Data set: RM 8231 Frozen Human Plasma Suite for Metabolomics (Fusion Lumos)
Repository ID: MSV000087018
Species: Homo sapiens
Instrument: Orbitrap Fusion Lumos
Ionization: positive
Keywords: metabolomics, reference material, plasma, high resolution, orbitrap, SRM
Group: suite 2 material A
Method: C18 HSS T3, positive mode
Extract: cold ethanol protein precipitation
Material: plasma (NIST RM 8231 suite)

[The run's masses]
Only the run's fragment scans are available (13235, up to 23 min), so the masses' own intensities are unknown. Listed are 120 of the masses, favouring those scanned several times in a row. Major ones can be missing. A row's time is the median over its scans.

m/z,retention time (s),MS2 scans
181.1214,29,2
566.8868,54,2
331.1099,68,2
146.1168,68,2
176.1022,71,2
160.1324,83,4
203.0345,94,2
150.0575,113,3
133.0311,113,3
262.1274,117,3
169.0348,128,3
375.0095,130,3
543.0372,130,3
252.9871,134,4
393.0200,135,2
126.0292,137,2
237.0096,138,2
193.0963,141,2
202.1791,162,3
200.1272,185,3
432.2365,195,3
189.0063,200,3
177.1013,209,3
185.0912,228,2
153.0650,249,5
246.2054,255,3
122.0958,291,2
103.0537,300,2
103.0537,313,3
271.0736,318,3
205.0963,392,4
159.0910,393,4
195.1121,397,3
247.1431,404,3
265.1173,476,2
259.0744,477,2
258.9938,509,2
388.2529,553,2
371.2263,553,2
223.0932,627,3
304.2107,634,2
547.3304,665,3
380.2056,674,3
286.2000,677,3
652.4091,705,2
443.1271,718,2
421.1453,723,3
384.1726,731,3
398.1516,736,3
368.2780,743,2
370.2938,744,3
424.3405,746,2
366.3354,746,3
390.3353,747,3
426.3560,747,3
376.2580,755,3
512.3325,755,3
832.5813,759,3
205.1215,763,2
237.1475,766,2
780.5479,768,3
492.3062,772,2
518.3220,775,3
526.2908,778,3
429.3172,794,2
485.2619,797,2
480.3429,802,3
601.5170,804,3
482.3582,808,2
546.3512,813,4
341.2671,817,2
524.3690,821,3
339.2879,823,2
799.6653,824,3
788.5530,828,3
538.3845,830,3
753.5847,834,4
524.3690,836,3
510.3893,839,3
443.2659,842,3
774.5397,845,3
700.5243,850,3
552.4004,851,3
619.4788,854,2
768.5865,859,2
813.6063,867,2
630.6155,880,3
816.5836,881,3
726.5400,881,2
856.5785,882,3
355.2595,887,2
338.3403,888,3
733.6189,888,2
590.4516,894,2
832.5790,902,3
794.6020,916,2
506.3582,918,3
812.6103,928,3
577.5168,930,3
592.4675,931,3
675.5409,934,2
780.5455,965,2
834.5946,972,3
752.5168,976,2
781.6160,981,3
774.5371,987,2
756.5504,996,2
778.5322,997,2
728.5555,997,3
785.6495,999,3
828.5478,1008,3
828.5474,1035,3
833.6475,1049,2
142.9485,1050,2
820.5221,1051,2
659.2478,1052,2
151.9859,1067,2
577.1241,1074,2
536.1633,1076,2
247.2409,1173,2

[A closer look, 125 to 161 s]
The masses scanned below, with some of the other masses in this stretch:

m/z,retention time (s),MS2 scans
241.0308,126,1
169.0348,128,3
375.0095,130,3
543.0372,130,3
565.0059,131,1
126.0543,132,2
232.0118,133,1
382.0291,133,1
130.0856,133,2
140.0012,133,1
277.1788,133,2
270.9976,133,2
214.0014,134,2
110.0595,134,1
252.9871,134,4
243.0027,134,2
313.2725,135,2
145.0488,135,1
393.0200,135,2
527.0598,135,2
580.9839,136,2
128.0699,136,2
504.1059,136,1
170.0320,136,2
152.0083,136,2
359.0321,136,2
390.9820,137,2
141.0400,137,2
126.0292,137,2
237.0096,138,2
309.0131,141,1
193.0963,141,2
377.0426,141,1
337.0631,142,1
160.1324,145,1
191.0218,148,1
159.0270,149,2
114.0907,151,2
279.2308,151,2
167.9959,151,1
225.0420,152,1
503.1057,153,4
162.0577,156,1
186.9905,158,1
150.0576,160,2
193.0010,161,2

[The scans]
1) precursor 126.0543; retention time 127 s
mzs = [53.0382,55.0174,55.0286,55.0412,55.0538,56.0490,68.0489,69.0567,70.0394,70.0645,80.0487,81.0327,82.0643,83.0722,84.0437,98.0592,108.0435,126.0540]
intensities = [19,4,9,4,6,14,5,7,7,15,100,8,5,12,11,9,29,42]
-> Ion formula C6H8NO2+; adduct and structure open. Confidence 1.00.
Peak formulas, by exact mass: m/z 126.0540 C6H8NO2+ precursor; m/z 108.0435 C6H6NO+ (H2O lost); m/z 98.0592 C5H8NO+ (CO lost); m/z 84.0437 C4H6NO+ (C2H2O lost); m/z 82.0643 C5H8N+ (CO2 lost); m/z 81.0327 C5H5O+ (CH3NO lost); m/z 80.0487 C5H6N+ (CH2O2 lost); m/z 70.0645 C4H8N+ (C2O2 lost); m/z 68.0489 C4H6N+ (C2H2O2 lost); m/z 56.0490 C3H6N+ (C3H2O2 lost); m/z 55.0538 C4H7+ (C2HNO2 lost); m/z 55.0174 C3H3O+ (C3H5NO lost); m/z 53.0382 C4H5+ (C2H3NO2 lost)

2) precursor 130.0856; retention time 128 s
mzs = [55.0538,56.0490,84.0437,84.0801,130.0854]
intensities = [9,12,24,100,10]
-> Ion formula C6H12NO2+; adduct and structure open. Confidence 1.00.
Peak formulas, by exact mass: m/z 130.0854 C6H12NO2+ precursor; m/z 84.0801 C5H10N+ (CH2O2 lost); m/z 84.0437 C4H6NO+ (C2H6O lost); m/z 56.0490 C3H6N+ (C3H6O2 lost); m/z 55.0538 C4H7+ (C2H5NO2 lost)

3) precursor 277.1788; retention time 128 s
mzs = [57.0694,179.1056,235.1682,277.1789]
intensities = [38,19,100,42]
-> Ion formula C17H25O3+; adduct and structure open. Confidence 0.99.
Peak formulas, by exact mass: m/z 277.1789 C17H25O3+ precursor; m/z 235.1682 C15H23O2+ (C2H2O lost); m/z 179.1056 C11H15O2+ (C6H10O lost); m/z 57.0694 C4H9+

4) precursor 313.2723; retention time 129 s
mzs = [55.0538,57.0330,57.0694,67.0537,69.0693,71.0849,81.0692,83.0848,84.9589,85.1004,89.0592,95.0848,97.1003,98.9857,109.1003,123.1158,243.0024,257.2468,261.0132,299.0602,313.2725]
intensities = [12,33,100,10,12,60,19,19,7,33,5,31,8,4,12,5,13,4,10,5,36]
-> Lipid MG 16:0 (C19H38O4, [M+H-H2O]+); chains and positions are not fixed. Confidence 0.91.
Peak formulas, by exact mass: m/z 313.2725 C19H37O3+ precursor; m/z 123.1158 C9H15+; m/z 109.1003 C8H13+; m/z 97.1003 C7H13+; m/z 95.0848 C7H11+; m/z 85.1004 C6H13+; m/z 83.0848 C6H11+; m/z 81.0692 C6H9+; m/z 71.0849 C5H11+; m/z 69.0693 C5H9+; m/z 67.0537 C5H7+; m/z 57.0694 C4H9+; m/z 57.0330 C3H5O+; m/z 55.0538 C4H7+

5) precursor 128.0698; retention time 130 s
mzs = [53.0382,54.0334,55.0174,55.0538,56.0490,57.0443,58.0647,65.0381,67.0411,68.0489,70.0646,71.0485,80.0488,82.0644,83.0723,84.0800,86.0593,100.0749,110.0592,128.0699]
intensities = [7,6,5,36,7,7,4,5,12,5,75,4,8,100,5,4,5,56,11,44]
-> Ion formula C6H10NO2+; adduct and structure open. Confidence 0.99.
Peak formulas, by exact mass: m/z 128.0699 C6H10NO2+ precursor; m/z 110.0592 C6H8NO+ (H2O lost); m/z 100.0749 C5H10NO+ (CO lost); m/z 86.0593 C4H8NO+ (C2H2O lost); m/z 84.0800 C5H10N+ (CO2 lost); m/z 82.0644 C5H8N+ (CH2O2 lost); m/z 80.0488 C5H6N+ (CH4O2 lost); m/z 71.0485 C4H7O+ (C2H3NO lost); m/z 70.0646 C4H8N+ (C2H2O2 lost); m/z 68.0489 C4H6N+ (C2H4O2 lost); m/z 65.0381 C5H5+ (CH5NO2 lost); m/z 58.0647 C3H8N+ (C3H2O2 lost); m/z 56.0490 C3H6N+ (C3H4O2 lost); m/z 55.0538 C4H7+ (C2H3NO2 lost); m/z 55.0174 C3H3O+ (C3H7NO lost); m/z 54.0334 C3H4N+ (C3H6O2 lost); m/z 53.0382 C4H5+ (C2H5NO2 lost)

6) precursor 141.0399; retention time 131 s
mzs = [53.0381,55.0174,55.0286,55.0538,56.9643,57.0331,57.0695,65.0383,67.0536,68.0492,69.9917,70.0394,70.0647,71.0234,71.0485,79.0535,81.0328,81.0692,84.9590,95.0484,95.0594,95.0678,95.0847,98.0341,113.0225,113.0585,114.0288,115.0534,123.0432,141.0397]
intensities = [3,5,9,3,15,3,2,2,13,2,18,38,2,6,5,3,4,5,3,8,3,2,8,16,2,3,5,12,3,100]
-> Ion formula C4H5N4O2+; adduct and structure open. May be an in-source fragment. Confidence 0.98.
Peak formulas, by exact mass: m/z 141.0397 C4H5N4O2+ precursor; m/z 114.0288 C3H4N3O2+ (HCN lost); m/z 98.0341 C3H4N3O+ (HNCO lost); m/z 71.0234 C2H3N2O+ (C2H2N2O lost); m/z 69.9917 C2NO2+ (C2H5N3 lost); m/z 55.0286 C2H3N2+ (C2H2N2O2 lost)

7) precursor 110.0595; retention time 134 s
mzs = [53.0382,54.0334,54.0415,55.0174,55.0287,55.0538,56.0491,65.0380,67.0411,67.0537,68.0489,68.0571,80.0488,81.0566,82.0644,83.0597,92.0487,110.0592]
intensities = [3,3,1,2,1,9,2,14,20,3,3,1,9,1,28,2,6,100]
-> Ion formula C6H8NO+; adduct and structure open. May be an in-source fragment. Confidence 1.00.
Peak formulas, by exact mass: m/z 110.0592 C6H8NO+ precursor; m/z 92.0487 C6H6N+ (H2O lost); m/z 82.0644 C5H8N+ (CO lost); m/z 80.0488 C5H6N+ (CH2O lost); m/z 68.0489 C4H6N+ (C2H2O lost); m/z 67.0537 C5H7+ (HNCO lost); m/z 65.0380 C5H5+ (CH3NO lost); m/z 56.0491 C3H6N+ (C3H2O lost); m/z 55.0538 C4H7+ (C2HNO lost); m/z 55.0174 C3H3O+ (C3H5N lost); m/z 54.0334 C3H4N+ (C3H4O lost); m/z 53.0382 C4H5+ (C2H3NO lost)

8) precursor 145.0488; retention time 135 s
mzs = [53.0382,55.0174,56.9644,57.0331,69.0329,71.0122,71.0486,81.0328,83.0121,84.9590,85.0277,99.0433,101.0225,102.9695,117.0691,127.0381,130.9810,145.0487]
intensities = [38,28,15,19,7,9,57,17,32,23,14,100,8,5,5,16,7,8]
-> Ion formula C6H9O4+; adduct and structure open. Confidence 1.00.
Peak formulas, by exact mass: m/z 145.0487 C6H9O4+ precursor; m/z 127.0381 C6H7O3+ (H2O lost); m/z 101.0225 C4H5O3+ (C2H4O lost); m/z 99.0433 C5H7O2+ (CH2O2 lost); m/z 85.0277 C4H5O2+ (C2H4O2 lost); m/z 83.0121 C4H3O2+ (C2H6O2 lost); m/z 81.0328 C5H5O+ (CH2O2 + H2O lost); m/z 71.0486 C4H7O+ (C2H2O3 lost); m/z 71.0122 C3H3O2+ (C3H6O2 lost); m/z 69.0329 C4H5O+ (C2H4O3 lost); m/z 57.0331 C3H5O+ (C3H4O3 lost); m/z 55.0174 C3H3O+ (C3H6O3 lost); m/z 53.0382 C4H5+ (C2H4O4 lost)

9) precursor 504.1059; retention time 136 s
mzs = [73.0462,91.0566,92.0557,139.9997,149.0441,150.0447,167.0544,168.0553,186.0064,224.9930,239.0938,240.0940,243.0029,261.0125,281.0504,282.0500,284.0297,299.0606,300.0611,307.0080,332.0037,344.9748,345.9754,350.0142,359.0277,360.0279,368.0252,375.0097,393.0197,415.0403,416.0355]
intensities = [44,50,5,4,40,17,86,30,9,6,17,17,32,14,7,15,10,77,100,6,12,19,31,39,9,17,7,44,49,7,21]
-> Reads as siloxane background ion. Confidence 0.95.

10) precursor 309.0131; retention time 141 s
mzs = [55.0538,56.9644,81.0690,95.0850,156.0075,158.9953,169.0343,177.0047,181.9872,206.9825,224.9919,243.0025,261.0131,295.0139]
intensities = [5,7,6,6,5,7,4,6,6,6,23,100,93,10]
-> Low-mass fragments fit 95.0850 C7H11+, 81.0690 C6H9+.

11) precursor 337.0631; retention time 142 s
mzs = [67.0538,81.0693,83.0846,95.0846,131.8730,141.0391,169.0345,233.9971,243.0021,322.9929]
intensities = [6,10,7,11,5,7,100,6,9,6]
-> [2M+H]+ of C5H4N4O3; best candidate, uncertain: Uric acid, O=c1[nH]c(=O)c2[nH]c(O)nc2[nH]1. This ion alone may not settle the call. Confidence 0.55.
Peak formulas, by exact mass: m/z 169.0345 C5H5N4O3+

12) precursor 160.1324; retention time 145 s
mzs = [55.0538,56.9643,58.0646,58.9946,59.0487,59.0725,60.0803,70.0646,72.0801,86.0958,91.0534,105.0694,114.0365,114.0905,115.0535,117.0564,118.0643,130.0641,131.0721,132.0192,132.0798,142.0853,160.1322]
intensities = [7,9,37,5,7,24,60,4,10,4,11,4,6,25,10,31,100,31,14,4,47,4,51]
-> Best ion formula, uncertain: C8H18NO2+. Much of the strong signal is not assigned to this ion.

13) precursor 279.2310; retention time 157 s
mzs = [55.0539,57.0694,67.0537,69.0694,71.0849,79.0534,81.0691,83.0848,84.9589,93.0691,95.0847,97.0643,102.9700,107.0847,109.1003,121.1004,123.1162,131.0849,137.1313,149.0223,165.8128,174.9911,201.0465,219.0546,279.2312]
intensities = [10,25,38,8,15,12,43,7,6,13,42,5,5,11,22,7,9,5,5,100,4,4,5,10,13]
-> Ion formula C18H31O2+; adduct and structure open. Confidence 1.00. Class: Fatty Acyls.
Peak formulas, by exact mass: m/z 279.2312 C18H31O2+ precursor; m/z 137.1313 C10H17+; m/z 131.0849 C10H11+; m/z 123.1162 C9H15+; m/z 121.1004 C9H13+; m/z 109.1003 C8H13+; m/z 107.0847 C8H11+; m/z 97.0643 C6H9O+; m/z 95.0847 C7H11+; m/z 93.0691 C7H9+; m/z 83.0848 C6H11+; m/z 81.0691 C6H9+; m/z 79.0534 C6H7+; m/z 71.0849 C5H11+; m/z 69.0694 C5H9+; m/z 67.0537 C5H7+; m/z 57.0694 C4H9+; m/z 55.0539 C4H7+

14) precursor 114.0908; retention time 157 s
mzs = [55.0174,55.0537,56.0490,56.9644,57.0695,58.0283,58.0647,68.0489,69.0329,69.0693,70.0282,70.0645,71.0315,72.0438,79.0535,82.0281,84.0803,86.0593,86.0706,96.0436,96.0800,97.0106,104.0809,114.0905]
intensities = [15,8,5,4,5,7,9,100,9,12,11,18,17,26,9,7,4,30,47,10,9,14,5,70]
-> Ion C6H12NO+, likely [M+H]+ of C6H11NO; structure open. Confidence 0.72.
Peak formulas, by exact mass: m/z 114.0905 C6H12NO+ precursor; m/z 96.0800 C6H10N+ (H2O lost); m/z 86.0593 C4H8NO+ (C2H4 lost); m/z 84.0803 C5H10N+ (CH2O lost); m/z 79.0535 C6H7+ (H2O + NH3 lost); m/z 72.0438 C3H6NO+ (C3H6 lost); m/z 70.0645 C4H8N+ (C2H4O lost); m/z 70.0282 C3H4NO+ (C3H8 lost); m/z 69.0693 C5H9+ (CH3NO lost); m/z 69.0329 C4H5O+ (C2H7N lost); m/z 68.0489 C4H6N+ (C2H6O lost); m/z 58.0647 C3H8N+ (C3H4O lost); m/z 58.0283 C2H4NO+ (C4H8 lost); m/z 57.0695 C4H9+ (C2H3NO lost); m/z 56.0490 C3H6N+ (C3H6O lost); m/z 55.0537 C4H7+ (C2H5NO lost); m/z 55.0174 C3H3O+ (C3H9N lost)
Chance of each structure for C6H11NO [M+H]+: Caprolactam, OC1=NCCCCC1 33%; 2-imino-4-methylpentanal, CC(C)CC(=N)C=O 5%; 2-iminohexanal, CCCCC(=N)C=O 5%; something else 57%

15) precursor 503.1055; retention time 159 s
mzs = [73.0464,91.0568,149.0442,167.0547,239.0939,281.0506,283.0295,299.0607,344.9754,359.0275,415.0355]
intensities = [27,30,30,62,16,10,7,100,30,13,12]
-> Reads as siloxane background ion. Confidence 0.95.

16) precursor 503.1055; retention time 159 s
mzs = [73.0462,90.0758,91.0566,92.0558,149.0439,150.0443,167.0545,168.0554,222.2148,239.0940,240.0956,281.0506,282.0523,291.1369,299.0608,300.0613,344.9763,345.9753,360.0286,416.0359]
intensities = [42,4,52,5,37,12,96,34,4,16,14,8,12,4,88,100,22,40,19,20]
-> Reads as siloxane background ion. Confidence 0.95.

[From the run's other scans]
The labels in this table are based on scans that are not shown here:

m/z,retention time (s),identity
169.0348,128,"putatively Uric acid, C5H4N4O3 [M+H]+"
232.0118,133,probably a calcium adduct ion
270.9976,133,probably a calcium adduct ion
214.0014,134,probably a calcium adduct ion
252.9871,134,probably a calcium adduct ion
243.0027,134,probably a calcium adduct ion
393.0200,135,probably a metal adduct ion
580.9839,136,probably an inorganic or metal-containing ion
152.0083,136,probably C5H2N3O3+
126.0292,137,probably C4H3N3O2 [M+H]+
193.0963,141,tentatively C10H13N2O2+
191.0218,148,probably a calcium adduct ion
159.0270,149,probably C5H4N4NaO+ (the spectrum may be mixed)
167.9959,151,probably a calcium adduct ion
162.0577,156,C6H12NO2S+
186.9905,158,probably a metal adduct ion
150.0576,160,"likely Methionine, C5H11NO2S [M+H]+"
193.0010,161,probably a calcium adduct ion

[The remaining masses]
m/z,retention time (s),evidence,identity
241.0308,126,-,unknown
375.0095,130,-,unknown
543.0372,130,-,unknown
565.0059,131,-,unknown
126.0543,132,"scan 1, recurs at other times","C6H8NO2+ (perhaps background, or a peak's tail)"
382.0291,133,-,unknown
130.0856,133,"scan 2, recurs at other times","C6H12NO2+ (perhaps background, or a peak's tail)"
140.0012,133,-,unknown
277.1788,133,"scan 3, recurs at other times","C17H25O3+ (perhaps background, or a peak's tail)"
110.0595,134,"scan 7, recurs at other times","C6H8NO+ (perhaps background, or a peak's tail)"
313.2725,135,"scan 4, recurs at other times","MG 16:0, C19H38O4 [M+H-H2O]+ (perhaps background, or a peak's tail)"
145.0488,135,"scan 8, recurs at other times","C6H9O4+ (perhaps background, or a peak's tail)"
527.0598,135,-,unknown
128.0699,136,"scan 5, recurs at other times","C6H10NO2+ (perhaps background, or a peak's tail)"
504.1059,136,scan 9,probably a siloxane background ion
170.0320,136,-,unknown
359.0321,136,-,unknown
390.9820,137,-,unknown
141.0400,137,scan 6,C4H5N4O2+
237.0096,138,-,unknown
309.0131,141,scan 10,unknown
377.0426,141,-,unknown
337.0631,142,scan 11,"tentatively Uric acid, C5H4N4O3 [2M+H]+"
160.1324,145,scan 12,tentatively C8H18NO2+ (the spectrum may be mixed)
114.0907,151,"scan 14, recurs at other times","probably C6H11NO [M+H]+ (perhaps background, or a peak's tail)"
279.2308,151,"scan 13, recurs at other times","C18H31O2+ (perhaps background, or a peak's tail)"
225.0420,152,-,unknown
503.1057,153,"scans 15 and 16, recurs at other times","probably a siloxane background ion (perhaps background, or a peak's tail)"